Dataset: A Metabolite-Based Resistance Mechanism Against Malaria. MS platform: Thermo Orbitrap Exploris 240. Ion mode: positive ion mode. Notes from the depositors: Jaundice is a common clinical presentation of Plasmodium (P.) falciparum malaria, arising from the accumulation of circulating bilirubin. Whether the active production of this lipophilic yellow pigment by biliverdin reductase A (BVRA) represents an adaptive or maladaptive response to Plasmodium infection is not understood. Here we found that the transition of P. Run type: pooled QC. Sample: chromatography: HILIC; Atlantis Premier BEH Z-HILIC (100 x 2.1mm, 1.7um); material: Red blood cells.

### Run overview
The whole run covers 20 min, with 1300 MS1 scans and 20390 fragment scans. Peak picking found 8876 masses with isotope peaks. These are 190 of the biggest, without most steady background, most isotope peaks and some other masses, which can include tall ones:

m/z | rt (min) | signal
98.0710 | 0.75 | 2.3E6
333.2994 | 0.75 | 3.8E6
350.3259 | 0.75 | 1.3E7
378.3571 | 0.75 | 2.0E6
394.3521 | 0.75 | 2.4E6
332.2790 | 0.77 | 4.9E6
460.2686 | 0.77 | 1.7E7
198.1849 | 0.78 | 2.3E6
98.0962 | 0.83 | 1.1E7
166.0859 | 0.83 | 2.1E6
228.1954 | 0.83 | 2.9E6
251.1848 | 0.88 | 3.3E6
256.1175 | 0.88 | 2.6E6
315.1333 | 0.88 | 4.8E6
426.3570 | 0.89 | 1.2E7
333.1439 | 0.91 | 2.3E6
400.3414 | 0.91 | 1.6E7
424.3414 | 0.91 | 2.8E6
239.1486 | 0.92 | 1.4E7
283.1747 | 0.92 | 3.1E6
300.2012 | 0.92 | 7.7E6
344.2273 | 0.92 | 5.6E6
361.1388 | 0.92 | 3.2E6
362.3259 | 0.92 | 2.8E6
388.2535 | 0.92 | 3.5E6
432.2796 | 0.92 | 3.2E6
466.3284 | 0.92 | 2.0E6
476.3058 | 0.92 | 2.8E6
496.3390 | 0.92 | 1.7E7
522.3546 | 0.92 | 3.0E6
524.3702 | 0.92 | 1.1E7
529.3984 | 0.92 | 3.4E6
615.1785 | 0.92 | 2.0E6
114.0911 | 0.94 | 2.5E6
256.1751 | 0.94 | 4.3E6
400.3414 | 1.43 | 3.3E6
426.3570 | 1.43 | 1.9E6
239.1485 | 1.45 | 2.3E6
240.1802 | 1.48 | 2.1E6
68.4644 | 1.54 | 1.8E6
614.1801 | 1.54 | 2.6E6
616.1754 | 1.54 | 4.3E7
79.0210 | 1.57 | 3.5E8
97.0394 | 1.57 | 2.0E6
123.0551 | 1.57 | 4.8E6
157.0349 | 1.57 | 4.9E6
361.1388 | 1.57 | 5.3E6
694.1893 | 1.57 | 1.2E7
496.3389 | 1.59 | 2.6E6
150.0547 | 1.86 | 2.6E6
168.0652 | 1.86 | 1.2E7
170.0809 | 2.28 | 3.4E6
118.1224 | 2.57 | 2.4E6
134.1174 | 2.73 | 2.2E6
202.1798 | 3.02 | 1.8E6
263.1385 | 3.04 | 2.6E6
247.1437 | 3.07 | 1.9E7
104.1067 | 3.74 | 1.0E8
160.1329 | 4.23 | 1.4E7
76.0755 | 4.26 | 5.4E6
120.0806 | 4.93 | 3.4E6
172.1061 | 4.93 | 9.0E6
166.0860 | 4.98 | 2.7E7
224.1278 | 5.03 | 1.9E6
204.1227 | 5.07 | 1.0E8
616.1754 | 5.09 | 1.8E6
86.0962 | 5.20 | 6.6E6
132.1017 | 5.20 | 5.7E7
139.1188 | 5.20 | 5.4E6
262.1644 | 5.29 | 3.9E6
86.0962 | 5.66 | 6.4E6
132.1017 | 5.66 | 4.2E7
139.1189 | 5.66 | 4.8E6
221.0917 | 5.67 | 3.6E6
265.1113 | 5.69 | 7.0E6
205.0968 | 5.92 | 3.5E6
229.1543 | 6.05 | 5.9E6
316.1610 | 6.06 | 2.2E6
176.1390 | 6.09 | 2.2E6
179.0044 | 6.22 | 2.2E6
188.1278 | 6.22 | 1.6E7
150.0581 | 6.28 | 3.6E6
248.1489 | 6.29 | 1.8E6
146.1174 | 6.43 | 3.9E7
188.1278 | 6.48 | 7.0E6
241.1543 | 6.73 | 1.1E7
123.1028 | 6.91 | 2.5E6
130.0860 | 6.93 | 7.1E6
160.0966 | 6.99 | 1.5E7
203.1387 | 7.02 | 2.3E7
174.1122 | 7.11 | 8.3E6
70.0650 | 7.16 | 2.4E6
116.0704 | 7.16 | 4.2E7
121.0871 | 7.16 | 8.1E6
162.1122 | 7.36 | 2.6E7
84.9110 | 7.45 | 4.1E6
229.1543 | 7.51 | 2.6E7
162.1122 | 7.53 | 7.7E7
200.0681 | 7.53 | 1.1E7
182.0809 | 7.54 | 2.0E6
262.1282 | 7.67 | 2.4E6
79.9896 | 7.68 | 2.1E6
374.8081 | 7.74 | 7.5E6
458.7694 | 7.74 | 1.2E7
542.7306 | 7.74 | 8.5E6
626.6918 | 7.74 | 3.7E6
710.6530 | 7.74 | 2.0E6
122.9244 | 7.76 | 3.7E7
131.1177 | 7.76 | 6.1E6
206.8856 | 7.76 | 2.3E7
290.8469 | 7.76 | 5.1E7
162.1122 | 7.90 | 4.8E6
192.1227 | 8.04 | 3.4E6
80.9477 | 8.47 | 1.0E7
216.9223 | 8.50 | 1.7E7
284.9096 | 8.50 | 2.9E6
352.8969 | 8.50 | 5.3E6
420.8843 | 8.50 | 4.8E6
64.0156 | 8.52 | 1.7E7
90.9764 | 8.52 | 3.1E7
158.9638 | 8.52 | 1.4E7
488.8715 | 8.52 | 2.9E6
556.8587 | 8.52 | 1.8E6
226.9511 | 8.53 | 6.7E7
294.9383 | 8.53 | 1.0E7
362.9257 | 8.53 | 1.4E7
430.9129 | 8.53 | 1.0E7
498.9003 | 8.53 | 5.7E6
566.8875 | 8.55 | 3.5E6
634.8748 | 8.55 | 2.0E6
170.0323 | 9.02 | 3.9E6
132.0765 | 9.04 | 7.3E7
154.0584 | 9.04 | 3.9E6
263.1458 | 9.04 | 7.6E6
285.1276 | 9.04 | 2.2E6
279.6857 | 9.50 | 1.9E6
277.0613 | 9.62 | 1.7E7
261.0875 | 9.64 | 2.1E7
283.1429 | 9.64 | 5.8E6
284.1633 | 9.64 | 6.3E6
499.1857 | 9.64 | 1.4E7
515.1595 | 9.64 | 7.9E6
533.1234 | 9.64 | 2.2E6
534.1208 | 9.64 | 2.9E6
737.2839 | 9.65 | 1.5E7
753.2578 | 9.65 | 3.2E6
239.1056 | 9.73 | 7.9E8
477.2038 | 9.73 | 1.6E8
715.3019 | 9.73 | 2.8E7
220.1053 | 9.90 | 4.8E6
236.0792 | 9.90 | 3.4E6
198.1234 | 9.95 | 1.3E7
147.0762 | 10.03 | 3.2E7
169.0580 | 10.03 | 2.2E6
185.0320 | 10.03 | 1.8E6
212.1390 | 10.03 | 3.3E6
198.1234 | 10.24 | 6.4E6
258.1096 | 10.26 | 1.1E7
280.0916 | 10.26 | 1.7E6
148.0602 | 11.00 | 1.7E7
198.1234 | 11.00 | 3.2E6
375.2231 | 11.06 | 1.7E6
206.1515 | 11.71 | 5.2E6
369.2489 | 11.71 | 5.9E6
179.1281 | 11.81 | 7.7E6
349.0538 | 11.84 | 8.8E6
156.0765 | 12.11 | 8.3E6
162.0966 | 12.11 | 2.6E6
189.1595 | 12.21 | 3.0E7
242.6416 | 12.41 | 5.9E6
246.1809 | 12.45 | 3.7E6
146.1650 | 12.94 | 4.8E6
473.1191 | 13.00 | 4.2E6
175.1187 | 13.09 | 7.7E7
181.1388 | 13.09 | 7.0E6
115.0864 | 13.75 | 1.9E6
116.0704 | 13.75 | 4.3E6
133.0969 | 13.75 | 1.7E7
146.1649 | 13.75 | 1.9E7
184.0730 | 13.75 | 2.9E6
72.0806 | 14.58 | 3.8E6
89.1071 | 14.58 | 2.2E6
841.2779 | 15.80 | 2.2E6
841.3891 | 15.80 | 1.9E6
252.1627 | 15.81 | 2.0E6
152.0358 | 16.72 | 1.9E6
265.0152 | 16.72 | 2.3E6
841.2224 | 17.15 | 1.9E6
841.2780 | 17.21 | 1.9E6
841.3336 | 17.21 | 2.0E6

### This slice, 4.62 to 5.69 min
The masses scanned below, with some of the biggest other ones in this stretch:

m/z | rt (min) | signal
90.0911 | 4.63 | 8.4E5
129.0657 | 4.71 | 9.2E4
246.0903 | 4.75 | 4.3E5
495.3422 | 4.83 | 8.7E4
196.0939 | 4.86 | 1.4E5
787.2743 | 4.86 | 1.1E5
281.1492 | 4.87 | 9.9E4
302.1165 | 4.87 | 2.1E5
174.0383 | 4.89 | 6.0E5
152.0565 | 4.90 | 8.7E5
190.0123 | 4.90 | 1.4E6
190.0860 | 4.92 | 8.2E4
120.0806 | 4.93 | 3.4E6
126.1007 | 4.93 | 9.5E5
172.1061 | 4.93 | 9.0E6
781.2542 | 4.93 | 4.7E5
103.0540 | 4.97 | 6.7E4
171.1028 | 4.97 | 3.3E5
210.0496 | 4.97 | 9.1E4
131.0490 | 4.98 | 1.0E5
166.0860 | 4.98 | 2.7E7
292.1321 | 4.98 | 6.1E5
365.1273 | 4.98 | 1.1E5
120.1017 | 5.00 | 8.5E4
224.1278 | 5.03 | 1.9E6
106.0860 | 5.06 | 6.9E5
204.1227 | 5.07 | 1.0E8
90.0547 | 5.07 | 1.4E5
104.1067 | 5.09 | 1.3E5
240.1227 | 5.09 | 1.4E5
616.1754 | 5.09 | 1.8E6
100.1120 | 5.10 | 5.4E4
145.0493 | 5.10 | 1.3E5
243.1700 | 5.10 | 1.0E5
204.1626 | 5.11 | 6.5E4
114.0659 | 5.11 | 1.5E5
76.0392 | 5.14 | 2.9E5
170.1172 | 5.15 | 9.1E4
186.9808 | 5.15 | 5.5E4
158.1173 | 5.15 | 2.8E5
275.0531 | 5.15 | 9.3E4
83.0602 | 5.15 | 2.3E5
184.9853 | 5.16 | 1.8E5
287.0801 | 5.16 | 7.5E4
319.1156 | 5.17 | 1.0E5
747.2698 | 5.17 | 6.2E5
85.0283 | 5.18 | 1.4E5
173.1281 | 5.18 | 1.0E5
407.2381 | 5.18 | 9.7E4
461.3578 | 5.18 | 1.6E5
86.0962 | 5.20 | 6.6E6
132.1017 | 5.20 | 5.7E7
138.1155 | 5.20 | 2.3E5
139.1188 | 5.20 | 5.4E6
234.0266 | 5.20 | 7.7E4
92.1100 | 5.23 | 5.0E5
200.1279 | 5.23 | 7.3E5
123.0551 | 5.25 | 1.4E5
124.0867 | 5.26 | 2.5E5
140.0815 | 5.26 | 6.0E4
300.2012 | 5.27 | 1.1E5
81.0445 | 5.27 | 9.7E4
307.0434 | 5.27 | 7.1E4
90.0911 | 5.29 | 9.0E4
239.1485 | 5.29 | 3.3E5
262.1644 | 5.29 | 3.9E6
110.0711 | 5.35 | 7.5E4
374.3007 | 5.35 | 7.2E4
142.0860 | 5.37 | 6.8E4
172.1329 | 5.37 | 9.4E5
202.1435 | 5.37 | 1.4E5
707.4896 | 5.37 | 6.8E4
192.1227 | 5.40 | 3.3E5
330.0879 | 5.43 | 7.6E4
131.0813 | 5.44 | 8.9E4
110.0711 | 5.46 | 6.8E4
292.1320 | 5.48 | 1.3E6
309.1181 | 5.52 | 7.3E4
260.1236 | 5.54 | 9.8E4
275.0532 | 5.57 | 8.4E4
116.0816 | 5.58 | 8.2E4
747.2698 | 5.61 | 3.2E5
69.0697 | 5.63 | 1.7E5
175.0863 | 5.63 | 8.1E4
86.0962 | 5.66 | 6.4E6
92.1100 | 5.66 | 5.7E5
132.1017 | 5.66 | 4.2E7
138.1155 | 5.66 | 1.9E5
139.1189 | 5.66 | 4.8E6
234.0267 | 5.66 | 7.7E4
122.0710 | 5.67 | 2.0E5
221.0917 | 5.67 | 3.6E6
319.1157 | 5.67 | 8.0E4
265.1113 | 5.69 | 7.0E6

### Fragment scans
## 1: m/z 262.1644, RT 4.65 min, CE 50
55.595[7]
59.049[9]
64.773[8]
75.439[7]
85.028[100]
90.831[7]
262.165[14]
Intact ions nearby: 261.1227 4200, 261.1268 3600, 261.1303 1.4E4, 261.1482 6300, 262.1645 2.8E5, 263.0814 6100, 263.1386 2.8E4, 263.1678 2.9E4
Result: Composition C12H24NO5+; not identified further. Estimated probability 0.99. Likely class: Fatty Acyls.
Peak formulas, by exact mass: 262.165 C12H24NO5+ (precursor) | 85.028 C4H5O2+ | 59.049 C3H7O+

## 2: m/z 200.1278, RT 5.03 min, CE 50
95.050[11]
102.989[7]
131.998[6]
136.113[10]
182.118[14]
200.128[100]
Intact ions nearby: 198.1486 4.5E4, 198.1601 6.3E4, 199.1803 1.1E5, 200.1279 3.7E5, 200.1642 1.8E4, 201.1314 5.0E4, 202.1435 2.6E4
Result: Composition C10H18NO3+; not identified further. Estimated probability 0.98.
Peak formulas, by exact mass: 200.128 C10H18NO3+ (precursor) | 182.118 C10H16NO2+ (H2O lost) | 95.050 C6H7O+
Candidates for C10H17NO3 [M+H]+, with the chance of each: 15% O=C(O)C1CCC2CCCNC2C1O | 5% O=C(O)C1CC2C(O)CCCC2CN1 | 80% none of these

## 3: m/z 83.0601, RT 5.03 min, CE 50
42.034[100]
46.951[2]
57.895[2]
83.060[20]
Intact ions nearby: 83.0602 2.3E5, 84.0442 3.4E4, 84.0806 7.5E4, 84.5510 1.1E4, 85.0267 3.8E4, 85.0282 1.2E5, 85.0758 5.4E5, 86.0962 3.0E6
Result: Composition C4H7N2+; not identified further. Estimated probability 0.95.
Peak formulas, by exact mass: 83.060 C4H7N2+ (precursor) | 42.034 C2H4N+ (C2H3N lost)

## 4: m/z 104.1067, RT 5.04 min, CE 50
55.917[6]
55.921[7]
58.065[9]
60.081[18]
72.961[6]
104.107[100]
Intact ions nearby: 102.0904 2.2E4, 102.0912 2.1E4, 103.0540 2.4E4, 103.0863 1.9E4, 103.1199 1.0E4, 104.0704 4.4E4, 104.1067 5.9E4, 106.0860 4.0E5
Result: Composition C5H14NO+; not identified further. Estimated probability 0.95. Likely class: Organonitrogen compounds.
Peak formulas, by exact mass: 104.107 C5H14NO+ (precursor) | 60.081 C3H10N+ (C2H4O lost) | 58.065 C3H8N+ (C2H6O lost)

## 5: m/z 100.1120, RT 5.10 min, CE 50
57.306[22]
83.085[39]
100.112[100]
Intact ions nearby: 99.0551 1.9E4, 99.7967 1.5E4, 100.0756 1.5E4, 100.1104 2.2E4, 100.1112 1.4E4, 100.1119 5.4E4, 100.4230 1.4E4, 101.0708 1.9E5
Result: Composition C6H14N+; not identified further. This scan alone may not settle the call. Estimated probability 0.98. The spectrum may be mixed.
Peak formulas, by exact mass: 100.112 C6H14N+ (precursor) | 83.085 C6H11+ (NH3 lost)

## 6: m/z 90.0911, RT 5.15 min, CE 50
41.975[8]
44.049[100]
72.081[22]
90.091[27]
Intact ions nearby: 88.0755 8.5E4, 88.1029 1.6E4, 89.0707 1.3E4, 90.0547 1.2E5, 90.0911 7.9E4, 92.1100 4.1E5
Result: C4H12NO+; most likely C4H11NO as [M+H]+. No structure assigned. Estimated probability 0.86. The spectrum may be mixed.
Peak formulas, by exact mass: 90.091 C4H12NO+ (precursor) | 72.081 C4H10N+ (H2O lost) | 44.049 C2H6N+ (C2H6O lost)
Candidates for C4H11NO [M+H]+, with the chance of each: 41% Dimethylethanolamine, CN(C)CCO | 12% 2-(ethylamino)ethanol, CCNCCO | 3% 1-aminobutan-2-ol, CCC(O)CN | 44% none of these

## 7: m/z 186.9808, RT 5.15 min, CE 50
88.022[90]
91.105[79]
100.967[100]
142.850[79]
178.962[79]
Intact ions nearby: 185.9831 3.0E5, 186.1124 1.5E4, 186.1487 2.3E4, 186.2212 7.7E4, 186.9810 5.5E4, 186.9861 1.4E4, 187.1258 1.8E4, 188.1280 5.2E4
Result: Likely inorganic or metal-containing ion. Estimated probability 0.65.

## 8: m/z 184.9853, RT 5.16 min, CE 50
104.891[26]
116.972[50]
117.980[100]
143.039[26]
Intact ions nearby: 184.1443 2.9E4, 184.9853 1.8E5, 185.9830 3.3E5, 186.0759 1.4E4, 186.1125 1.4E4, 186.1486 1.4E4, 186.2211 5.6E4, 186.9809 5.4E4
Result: Likely inorganic or metal-containing ion. Estimated probability 0.65.

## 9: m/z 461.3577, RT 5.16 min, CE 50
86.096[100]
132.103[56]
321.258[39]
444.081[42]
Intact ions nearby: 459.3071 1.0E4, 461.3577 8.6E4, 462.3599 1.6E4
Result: Ion formula probably C24H49N2O6+. Estimated probability 0.89. Likely class: Carboxylic acids and derivatives.
Peak formulas, by exact mass: 132.103 C6H14NO2+ | 86.096 C5H12N+

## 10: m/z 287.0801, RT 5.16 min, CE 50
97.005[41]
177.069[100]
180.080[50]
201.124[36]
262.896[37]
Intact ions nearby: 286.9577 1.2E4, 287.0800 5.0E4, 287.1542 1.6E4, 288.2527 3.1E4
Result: Ion formula probably C9H21O6P2+. This scan alone may not settle the call.

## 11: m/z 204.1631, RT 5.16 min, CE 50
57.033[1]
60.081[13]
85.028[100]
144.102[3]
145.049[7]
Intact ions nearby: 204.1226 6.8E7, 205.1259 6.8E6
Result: No confident formula. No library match. The spectrum may be mixed.

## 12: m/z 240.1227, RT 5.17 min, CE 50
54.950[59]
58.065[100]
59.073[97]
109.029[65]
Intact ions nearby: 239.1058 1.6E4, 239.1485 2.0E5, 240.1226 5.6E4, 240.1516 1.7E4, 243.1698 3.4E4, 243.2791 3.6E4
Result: C12H18NO4+; most likely C12H17NO4 as [M+H]+. No structure assigned. Estimated probability 0.72.
Peak formulas, by exact mass: 109.029 C6H5O2+ | 58.065 C3H8N+

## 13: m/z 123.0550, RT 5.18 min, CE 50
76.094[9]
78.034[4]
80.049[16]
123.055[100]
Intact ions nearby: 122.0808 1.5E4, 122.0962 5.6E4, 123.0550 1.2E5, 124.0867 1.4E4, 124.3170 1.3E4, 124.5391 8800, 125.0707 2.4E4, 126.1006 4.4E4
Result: C6H7N2O+; most likely C6H6N2O as [M+H]+. No structure assigned. Estimated probability 0.88.
Peak formulas, by exact mass: 123.055 C6H7N2O+ (precursor) | 80.049 C5H6N+ (HNCO lost) | 78.034 C5H4N+ (CH3NO lost)
Candidates for C6H6N2O [M+H]+, with the chance of each: 43% Nicotinamide, NC(=O)c1cccnc1 | 7% Isonicotinamide, NC(=O)c1ccncc1 | 50% none of these

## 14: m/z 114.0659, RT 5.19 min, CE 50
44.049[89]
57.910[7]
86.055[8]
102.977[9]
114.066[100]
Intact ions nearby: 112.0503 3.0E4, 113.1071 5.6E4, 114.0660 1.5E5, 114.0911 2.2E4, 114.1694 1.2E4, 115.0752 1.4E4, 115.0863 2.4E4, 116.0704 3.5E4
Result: C4H8N3O+; most likely C4H7N3O as [M+H]+. No structure assigned. Estimated probability 0.83.
Peak formulas, by exact mass: 114.066 C4H8N3O+ (precursor) | 44.049 C2H6N+ (C2H2N2O lost)
Candidates for C4H7N3O [M+H]+, with the chance of each: 37% Creatinine, CN1CC(=O)NC1=N | 63% none of these

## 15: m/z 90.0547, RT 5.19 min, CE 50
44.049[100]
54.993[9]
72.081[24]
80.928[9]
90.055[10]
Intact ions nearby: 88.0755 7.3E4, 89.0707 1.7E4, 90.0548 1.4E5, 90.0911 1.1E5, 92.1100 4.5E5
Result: C3H8NO2+; most likely C3H7NO2 as [M+H]+. No structure assigned. Estimated probability 0.84.
Peak formulas, by exact mass: 90.055 C3H8NO2+ (precursor) | 44.049 C2H6N+ (CH2O2 lost)
Candidates for C3H7NO2 [M+H]+, with the chance of each: 34% Sarcosine, CNCC(=O)O | 66% none of these

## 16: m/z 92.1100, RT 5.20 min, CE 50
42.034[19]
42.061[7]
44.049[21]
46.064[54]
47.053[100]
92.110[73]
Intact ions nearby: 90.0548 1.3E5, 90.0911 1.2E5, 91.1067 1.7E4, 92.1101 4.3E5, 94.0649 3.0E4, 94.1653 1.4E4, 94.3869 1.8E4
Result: Losses from the precursor: C2H7N to 47.053. No confident formula. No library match.

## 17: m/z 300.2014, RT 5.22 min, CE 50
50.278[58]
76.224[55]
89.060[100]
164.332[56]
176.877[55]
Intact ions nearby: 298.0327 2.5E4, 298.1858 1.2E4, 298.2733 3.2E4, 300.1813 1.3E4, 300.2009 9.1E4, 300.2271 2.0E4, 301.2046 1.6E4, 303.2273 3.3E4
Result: Composition C12H30NO7+; not identified further. Another ion of the same compound would help confirm this. Much of the strong signal is not assigned to this ion.

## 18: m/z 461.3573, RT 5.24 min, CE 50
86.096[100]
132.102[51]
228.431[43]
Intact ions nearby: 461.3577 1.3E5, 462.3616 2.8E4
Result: Composition C24H49N2O6+; not identified further. This scan alone may not settle the call. Estimated probability 0.91.
Peak formulas, by exact mass: 132.102 C6H14NO2+ | 86.096 C5H12N+

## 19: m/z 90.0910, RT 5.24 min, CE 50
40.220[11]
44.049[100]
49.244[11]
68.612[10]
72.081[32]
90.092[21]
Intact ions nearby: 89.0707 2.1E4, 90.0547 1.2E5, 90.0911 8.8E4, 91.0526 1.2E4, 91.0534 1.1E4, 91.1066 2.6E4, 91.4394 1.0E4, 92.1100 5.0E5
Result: C4H12NO+; most likely C4H11NO as [M+H]+. No structure assigned. Estimated probability 0.99. Likely class: Organonitrogen compounds. The spectrum may be mixed.
Peak formulas, by exact mass: 90.092 C4H12NO+ (precursor) | 72.081 C4H10N+ (H2O lost) | 44.049 C2H6N+ (C2H6O lost)
Candidates for C4H11NO [M+H]+, with the chance of each: 38% Dimethylethanolamine, CN(C)CCO | 12% 2-(ethylamino)ethanol, CCNCCO | 4% 3-(methylamino)propan-1-ol, CNCCCO | 46% none of these

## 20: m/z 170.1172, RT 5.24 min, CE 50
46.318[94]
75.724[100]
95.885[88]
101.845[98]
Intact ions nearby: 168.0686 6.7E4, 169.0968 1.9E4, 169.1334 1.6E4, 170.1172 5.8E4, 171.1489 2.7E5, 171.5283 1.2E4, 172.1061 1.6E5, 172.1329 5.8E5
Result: Composition C9H16NO2+; not identified further. This scan alone may not settle the call. Much of the strong signal is not assigned to this ion.

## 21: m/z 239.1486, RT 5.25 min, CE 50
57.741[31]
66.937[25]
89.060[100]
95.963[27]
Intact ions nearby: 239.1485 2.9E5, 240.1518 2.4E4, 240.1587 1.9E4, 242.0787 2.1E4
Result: [M+H]+ of C10H22O6; best candidate, uncertain: pentaethylene glycol, OCCOCCOCCOCCOCCO. Estimated probability 0.52.
Peak formulas, by exact mass: 89.060 C4H9O2+
Candidates for C10H22O6 [M+H]+, with the chance of each: 52% pentaethylene glycol, OCCOCCOCCOCCOCCO | 48% none of these

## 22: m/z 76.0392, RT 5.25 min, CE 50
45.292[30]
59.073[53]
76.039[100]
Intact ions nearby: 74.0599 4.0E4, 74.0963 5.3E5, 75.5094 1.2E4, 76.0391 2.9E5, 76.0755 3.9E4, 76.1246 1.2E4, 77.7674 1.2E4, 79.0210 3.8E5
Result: Composition C2H6NO2+; not identified further. This scan alone may not settle the call.

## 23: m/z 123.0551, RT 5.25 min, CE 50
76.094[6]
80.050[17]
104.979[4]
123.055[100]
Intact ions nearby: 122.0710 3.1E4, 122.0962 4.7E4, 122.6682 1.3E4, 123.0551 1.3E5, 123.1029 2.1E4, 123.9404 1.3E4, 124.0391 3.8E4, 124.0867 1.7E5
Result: C6H7N2O+; most likely C6H6N2O as [M+H]+. No structure assigned. Estimated probability 0.86.
Peak formulas, by exact mass: 123.055 C6H7N2O+ (precursor) | 80.050 C5H6N+ (HNCO lost)
Candidates for C6H6N2O [M+H]+, with the chance of each: 43% Nicotinamide, NC(=O)c1cccnc1 | 9% Isonicotinamide, NC(=O)c1ccncc1 | 5% 4H-pyrrolo[1,2-e][1,2,5]oxadiazine, C1=NOc2cccn2C1 | 43% none of these

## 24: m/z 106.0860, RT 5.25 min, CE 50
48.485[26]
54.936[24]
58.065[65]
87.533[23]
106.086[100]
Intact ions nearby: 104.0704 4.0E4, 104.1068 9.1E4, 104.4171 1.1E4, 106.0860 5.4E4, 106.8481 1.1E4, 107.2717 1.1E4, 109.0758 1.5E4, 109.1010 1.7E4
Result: Composition C4H12NO2+; not identified further. This scan alone may not settle the call.

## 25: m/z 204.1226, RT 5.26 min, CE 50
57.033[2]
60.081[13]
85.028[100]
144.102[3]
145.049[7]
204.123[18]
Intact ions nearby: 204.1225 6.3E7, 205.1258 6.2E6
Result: Neutral formula C9H17NO4 ([M+H]+); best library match Acetylcarnitine, SMILES CC(=O)OC(CC(=O)[O-])C[N+](C)(C)C. Shorthand CAR 2:0. Class: Lipids and lipid-like molecules / Fatty Acyls.
Peak formulas, by exact mass: 204.123 C9H18NO4+ (precursor) | 145.049 C6H9O4+ (C3H9N lost) | 144.102 C7H14NO2+ (C2H4O2 lost) | 85.028 C4H5O2+ acylcarnitine marker | 60.081 C3H10N+ protonated trimethylamine | 57.033 C3H5O+

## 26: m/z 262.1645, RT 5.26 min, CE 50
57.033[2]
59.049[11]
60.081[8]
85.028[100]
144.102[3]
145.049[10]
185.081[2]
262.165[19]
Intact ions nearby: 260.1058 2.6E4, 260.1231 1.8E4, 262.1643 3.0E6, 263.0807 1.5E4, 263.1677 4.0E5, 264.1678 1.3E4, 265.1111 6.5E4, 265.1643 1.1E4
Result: Fragments are those of a acylcarnitine. Mass fits CAR 5:0;O, C12H23NO5, as [M+H]+.
Peak formulas, by exact mass: 262.165 C12H24NO5+ (precursor) | 145.049 C6H9O4+ | 85.028 C4H5O2+ | 60.081 C3H10N+ | 59.049 C3H7O+

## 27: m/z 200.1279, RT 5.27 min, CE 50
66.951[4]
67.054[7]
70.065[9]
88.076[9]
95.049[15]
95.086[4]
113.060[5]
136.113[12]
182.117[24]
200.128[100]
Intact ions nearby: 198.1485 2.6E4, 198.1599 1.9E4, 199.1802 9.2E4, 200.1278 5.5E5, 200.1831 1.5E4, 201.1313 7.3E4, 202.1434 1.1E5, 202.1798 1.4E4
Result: C10H18NO3+; most likely C10H17NO3 as [M+H]+. No structure assigned. Estimated probability 0.96.
Peak formulas, by exact mass: 200.128 C10H18NO3+ (precursor) | 182.117 C10H16NO2+ (H2O lost) | 136.113 C9H14N+ (CH2O2 + H2O lost) | 113.060 C6H9O2+ (C4H9NO lost) | 95.086 C7H11+ | 95.049 C6H7O+ | 88.076 C4H10NO+ | 70.065 C4H8N+ | 67.054 C5H7+

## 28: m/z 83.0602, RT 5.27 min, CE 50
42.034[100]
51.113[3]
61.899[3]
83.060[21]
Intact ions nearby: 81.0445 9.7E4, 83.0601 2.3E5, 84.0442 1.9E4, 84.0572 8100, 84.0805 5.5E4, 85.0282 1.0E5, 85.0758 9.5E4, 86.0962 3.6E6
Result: Composition C4H7N2+; not identified further. This scan alone may not settle the call. Estimated probability 0.98.
Peak formulas, by exact mass: 83.060 C4H7N2+ (precursor) | 42.034 C2H4N+ (C2H3N lost)

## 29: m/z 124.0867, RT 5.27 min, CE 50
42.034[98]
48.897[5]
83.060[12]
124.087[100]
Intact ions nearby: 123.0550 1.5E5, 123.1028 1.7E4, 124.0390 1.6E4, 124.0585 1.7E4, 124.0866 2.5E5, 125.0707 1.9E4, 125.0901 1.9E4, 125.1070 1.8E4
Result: C6H10N3+; most likely C6H9N3 as [M+H]+. No structure assigned. Estimated probability 0.82.
Peak formulas, by exact mass: 124.087 C6H10N3+ (precursor) | 83.060 C4H7N2+ (C2H3N lost) | 42.034 C2H4N+ (C4H6N2 lost)
Candidates for C6H9N3 [M+H]+, with the chance of each: 37% 3,3'-Iminobispropanenitrile, N#CCCNCCC#N | 14% 2,5-dimethylpyrimidin-4-amine, Cc1ncc(C)c(N)n1 | 49% none of these

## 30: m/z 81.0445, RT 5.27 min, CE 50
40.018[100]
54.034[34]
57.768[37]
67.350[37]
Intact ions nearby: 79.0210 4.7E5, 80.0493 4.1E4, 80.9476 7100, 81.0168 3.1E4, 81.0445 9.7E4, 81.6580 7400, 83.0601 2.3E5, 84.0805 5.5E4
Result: Composition C4H5N2+; not identified further. Estimated probability 0.98.
Peak formulas, by exact mass: 54.034 C3H4N+ (HCN lost) | 40.018 C2H2N+ (C2H3N lost)

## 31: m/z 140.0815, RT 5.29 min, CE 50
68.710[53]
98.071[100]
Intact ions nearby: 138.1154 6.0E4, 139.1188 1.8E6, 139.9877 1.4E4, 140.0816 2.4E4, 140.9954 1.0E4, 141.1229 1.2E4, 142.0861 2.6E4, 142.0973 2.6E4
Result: C6H10N3O+; most likely C6H9N3O as [M+H]+. No structure assigned. This scan alone may not settle the call. Estimated probability 0.78.
Peak formulas, by exact mass: 98.071 C4H8N3+ (C2H2O lost)

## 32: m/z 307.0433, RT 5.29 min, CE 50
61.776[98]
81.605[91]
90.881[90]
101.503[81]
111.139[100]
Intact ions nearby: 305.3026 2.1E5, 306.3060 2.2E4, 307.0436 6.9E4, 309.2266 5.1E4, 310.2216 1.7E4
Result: Ion formula probably C10H12KN4O5+. Another ion of the same compound would help confirm this. Much of the strong signal is not assigned to this ion.

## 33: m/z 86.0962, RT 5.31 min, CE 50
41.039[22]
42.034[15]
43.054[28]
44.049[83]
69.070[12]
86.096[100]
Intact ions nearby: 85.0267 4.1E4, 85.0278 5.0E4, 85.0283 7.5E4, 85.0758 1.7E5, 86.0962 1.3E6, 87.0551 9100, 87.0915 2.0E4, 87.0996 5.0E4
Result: Composition C5H12N+; not identified further. Possibly formed in the source. Estimated probability 1.00.
Peak formulas, by exact mass: 86.096 C5H12N+ (precursor) | 69.070 C5H9+ (NH3 lost) | 44.049 C2H6N+ (C3H6 lost) | 43.054 C3H7+ (C2H5N lost) | 42.034 C2H4N+ (C3H8 lost) | 41.039 C3H5+ (C2H7N lost)

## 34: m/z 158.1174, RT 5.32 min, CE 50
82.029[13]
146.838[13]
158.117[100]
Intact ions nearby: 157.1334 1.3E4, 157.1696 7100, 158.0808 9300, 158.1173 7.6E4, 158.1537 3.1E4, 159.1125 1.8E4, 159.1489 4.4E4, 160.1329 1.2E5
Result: Composition C8H16NO2+; not identified further. Another ion of the same compound would help confirm this. Estimated probability 0.95.
Peak formulas, by exact mass: 158.117 C8H16NO2+ (precursor) | 82.029 C4H4NO+

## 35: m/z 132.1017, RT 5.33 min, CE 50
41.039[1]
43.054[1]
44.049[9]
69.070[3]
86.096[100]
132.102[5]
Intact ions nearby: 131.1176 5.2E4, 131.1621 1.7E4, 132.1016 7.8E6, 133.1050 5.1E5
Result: Formula C6H13NO2, ion [M+H]+. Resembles Leucine (CC(C)CC(N)C(=O)O) but not peak for peak; possibly an isomer. The spectrum does not separate it from Norleucine (CCCCC(N)C(=O)O). Compound class: Organic acids and derivatives > Carboxylic acids and derivatives.
Peak formulas, by exact mass: 132.102 C6H14NO2+ (precursor) | 86.096 C5H12N+ (CH2O2 lost) | 69.070 C5H9+ (CH5NO2 lost) | 44.049 C2H6N+ (C4H8O2 lost) | 43.054 C3H7+ (C3H7NO2 lost) | 41.039 C3H5+ (C3H9NO2 lost)

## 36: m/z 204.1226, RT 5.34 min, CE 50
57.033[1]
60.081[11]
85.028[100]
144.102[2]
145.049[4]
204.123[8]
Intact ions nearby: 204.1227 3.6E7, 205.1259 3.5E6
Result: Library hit: Acetylcarnitine; C9H17NO4; [M+H]+; CC(=O)OC(CC(=O)[O-])C[N+](C)(C)C. (Lipids and lipid-like molecules > Fatty Acyls).
Peak formulas, by exact mass: 204.123 C9H18NO4+ (precursor) | 145.049 C6H9O4+ (C3H9N lost) | 144.102 C7H14NO2+ (C2H4O2 lost) | 85.028 C4H5O2+ acylcarnitine marker | 60.081 C3H10N+ protonated trimethylamine | 57.033 C3H5O+

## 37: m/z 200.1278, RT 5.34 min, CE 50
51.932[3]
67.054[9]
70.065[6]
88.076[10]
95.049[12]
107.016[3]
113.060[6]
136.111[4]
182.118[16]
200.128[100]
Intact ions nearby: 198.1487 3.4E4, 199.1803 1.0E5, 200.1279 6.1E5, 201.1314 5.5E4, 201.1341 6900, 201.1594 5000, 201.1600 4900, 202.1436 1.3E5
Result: C10H18NO3+; most likely C10H17NO3 as [M+H]+. No structure assigned. Estimated probability 0.96.
Peak formulas, by exact mass: 200.128 C10H18NO3+ (precursor) | 182.118 C10H16NO2+ (H2O lost) | 136.111 C9H14N+ (CH2O2 + H2O lost) | 113.060 C6H9O2+ (C4H9NO lost) | 95.049 C6H7O+ | 88.076 C4H10NO+ | 70.065 C4H8N+ | 67.054 C5H7+

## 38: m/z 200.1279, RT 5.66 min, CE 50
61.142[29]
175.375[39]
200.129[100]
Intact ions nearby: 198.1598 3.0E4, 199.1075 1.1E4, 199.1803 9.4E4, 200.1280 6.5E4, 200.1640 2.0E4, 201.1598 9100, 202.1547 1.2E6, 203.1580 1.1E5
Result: Ion formula probably C10H18NO3+. This scan alone may not settle the call.

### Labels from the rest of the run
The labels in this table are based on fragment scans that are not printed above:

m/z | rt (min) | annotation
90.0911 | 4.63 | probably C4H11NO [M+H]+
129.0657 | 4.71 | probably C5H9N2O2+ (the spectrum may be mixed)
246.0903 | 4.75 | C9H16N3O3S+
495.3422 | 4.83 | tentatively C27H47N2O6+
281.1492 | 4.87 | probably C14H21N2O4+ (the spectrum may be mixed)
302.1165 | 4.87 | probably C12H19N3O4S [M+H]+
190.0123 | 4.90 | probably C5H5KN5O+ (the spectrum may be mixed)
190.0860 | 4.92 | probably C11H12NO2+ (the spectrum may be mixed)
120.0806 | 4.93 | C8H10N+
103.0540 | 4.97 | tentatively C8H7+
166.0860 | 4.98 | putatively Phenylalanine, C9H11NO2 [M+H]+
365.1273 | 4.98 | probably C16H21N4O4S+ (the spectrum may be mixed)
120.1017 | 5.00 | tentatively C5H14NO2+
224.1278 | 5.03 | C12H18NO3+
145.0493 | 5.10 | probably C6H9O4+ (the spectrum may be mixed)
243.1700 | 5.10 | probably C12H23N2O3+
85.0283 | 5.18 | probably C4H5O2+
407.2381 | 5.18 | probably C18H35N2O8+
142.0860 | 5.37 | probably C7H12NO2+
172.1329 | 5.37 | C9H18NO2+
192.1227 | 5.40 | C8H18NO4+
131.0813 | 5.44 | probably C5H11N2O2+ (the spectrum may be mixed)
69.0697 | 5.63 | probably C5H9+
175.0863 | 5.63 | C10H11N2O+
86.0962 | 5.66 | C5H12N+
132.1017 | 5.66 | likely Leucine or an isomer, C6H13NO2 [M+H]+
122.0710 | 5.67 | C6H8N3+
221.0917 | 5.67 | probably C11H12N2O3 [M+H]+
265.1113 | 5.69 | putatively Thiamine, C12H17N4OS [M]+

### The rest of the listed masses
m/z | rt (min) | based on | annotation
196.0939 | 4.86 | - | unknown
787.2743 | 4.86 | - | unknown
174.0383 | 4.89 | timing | probably [M+Na]+ of the molecule that gives 190.0123 (C5H5N5O)
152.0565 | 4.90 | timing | probably [M+H]+ of the molecule that gives 190.0123 (C5H5N5O)
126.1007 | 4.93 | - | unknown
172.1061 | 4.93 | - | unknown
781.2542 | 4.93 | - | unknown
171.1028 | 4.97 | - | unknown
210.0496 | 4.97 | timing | probably [M+2Na-H]+ of the molecule that gives 166.0860 (putatively Phenylalanine)
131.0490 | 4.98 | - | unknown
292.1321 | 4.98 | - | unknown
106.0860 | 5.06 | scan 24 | probably C4H12NO2+
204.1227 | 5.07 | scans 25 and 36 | putatively Acetylcarnitine, C9H17NO4 [M+H]+
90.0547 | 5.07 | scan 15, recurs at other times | probably C3H7NO2 [M+H]+ (perhaps background, or a peak's tail)
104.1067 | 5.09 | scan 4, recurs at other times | C5H14NO+ (perhaps background, or a peak's tail)
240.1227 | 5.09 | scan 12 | probably C12H17NO4 [M+H]+
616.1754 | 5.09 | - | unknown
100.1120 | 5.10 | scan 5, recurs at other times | probably C6H14N+ (the spectrum may be mixed) (perhaps background, or a peak's tail)
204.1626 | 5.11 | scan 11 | unknown
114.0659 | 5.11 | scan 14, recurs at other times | probably C4H7N3O [M+H]+ (perhaps background, or a peak's tail)
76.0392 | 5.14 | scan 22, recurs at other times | probably C2H6NO2+ (perhaps background, or a peak's tail)
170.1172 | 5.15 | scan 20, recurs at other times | probably C9H16NO2+ (the spectrum may be mixed) (perhaps background, or a peak's tail)
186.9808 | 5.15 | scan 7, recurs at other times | probably an inorganic or metal-containing ion (perhaps background, or a peak's tail)
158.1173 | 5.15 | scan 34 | probably C8H16NO2+
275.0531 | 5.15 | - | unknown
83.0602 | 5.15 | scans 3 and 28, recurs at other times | C4H7N2+ (perhaps background, or a peak's tail)
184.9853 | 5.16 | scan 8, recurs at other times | probably an inorganic or metal-containing ion (perhaps background, or a peak's tail)
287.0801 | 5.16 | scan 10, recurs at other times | tentatively C9H21O6P2+ (perhaps background, or a peak's tail)
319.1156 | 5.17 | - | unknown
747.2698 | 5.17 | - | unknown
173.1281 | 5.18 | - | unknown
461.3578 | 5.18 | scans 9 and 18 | tentatively C24H49N2O6+
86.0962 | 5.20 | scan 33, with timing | C5H12N+, probably an in-source fragment of the molecule that gives 132.1017 (tentatively Leucine or an isomer)
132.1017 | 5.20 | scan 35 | tentatively Leucine or an isomer, C6H13NO2 [M+H]+
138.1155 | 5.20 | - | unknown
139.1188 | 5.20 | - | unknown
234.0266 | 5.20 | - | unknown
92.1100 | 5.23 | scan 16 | unknown
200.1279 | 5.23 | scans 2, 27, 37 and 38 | probably C10H17NO3 [M+H]+
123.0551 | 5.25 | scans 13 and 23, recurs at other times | probably C6H6N2O [M+H]+ (perhaps background, or a peak's tail)
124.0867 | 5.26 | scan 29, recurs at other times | probably C6H9N3 [M+H]+ (perhaps background, or a peak's tail)
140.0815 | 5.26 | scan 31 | probably C6H9N3O [M+H]+
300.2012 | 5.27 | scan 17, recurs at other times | probably C12H30NO7+ (the spectrum may be mixed) (perhaps background, or a peak's tail)
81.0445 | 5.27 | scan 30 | C4H5N2+
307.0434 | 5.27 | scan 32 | tentatively C10H12KN4O5+ (the spectrum may be mixed)
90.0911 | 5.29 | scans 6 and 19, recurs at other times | probably C4H11NO [M+H]+ (the spectrum may be mixed) (perhaps background, or a peak's tail)
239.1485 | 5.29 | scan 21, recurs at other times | tentatively pentaethylene glycol, C10H22O6 [M+H]+, usually a lab contaminant (perhaps background, or a peak's tail)
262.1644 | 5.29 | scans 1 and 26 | CAR 5:0;O, C12H23NO5 [M+H]+
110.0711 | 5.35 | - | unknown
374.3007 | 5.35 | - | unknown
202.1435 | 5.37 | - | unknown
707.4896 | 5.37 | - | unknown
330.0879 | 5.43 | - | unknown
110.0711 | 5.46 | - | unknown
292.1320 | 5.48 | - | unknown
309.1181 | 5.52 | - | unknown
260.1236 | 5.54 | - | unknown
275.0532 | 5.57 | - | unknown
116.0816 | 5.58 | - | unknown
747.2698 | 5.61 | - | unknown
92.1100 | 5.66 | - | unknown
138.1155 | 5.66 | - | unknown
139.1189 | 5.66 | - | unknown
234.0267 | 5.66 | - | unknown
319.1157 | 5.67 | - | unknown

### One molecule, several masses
- At 4.90 min, 3 masses probably come from one molecule, C5H5N5O: 190.0123 [M+K]+, 152.0565 [M+H]+ and 174.0383 [M+Na]+.
- At 4.98 min, 2 masses probably come from one molecule, putatively Phenylalanine (C9H11NO2): 166.0860 [M+H]+ and 210.0496 [M+2Na-H]+.
- At 5.20 min, 2 masses probably come from one molecule, tentatively Leucine or an isomer (C6H13NO2): 132.1017 [M+H]+ and 86.0962 fragment.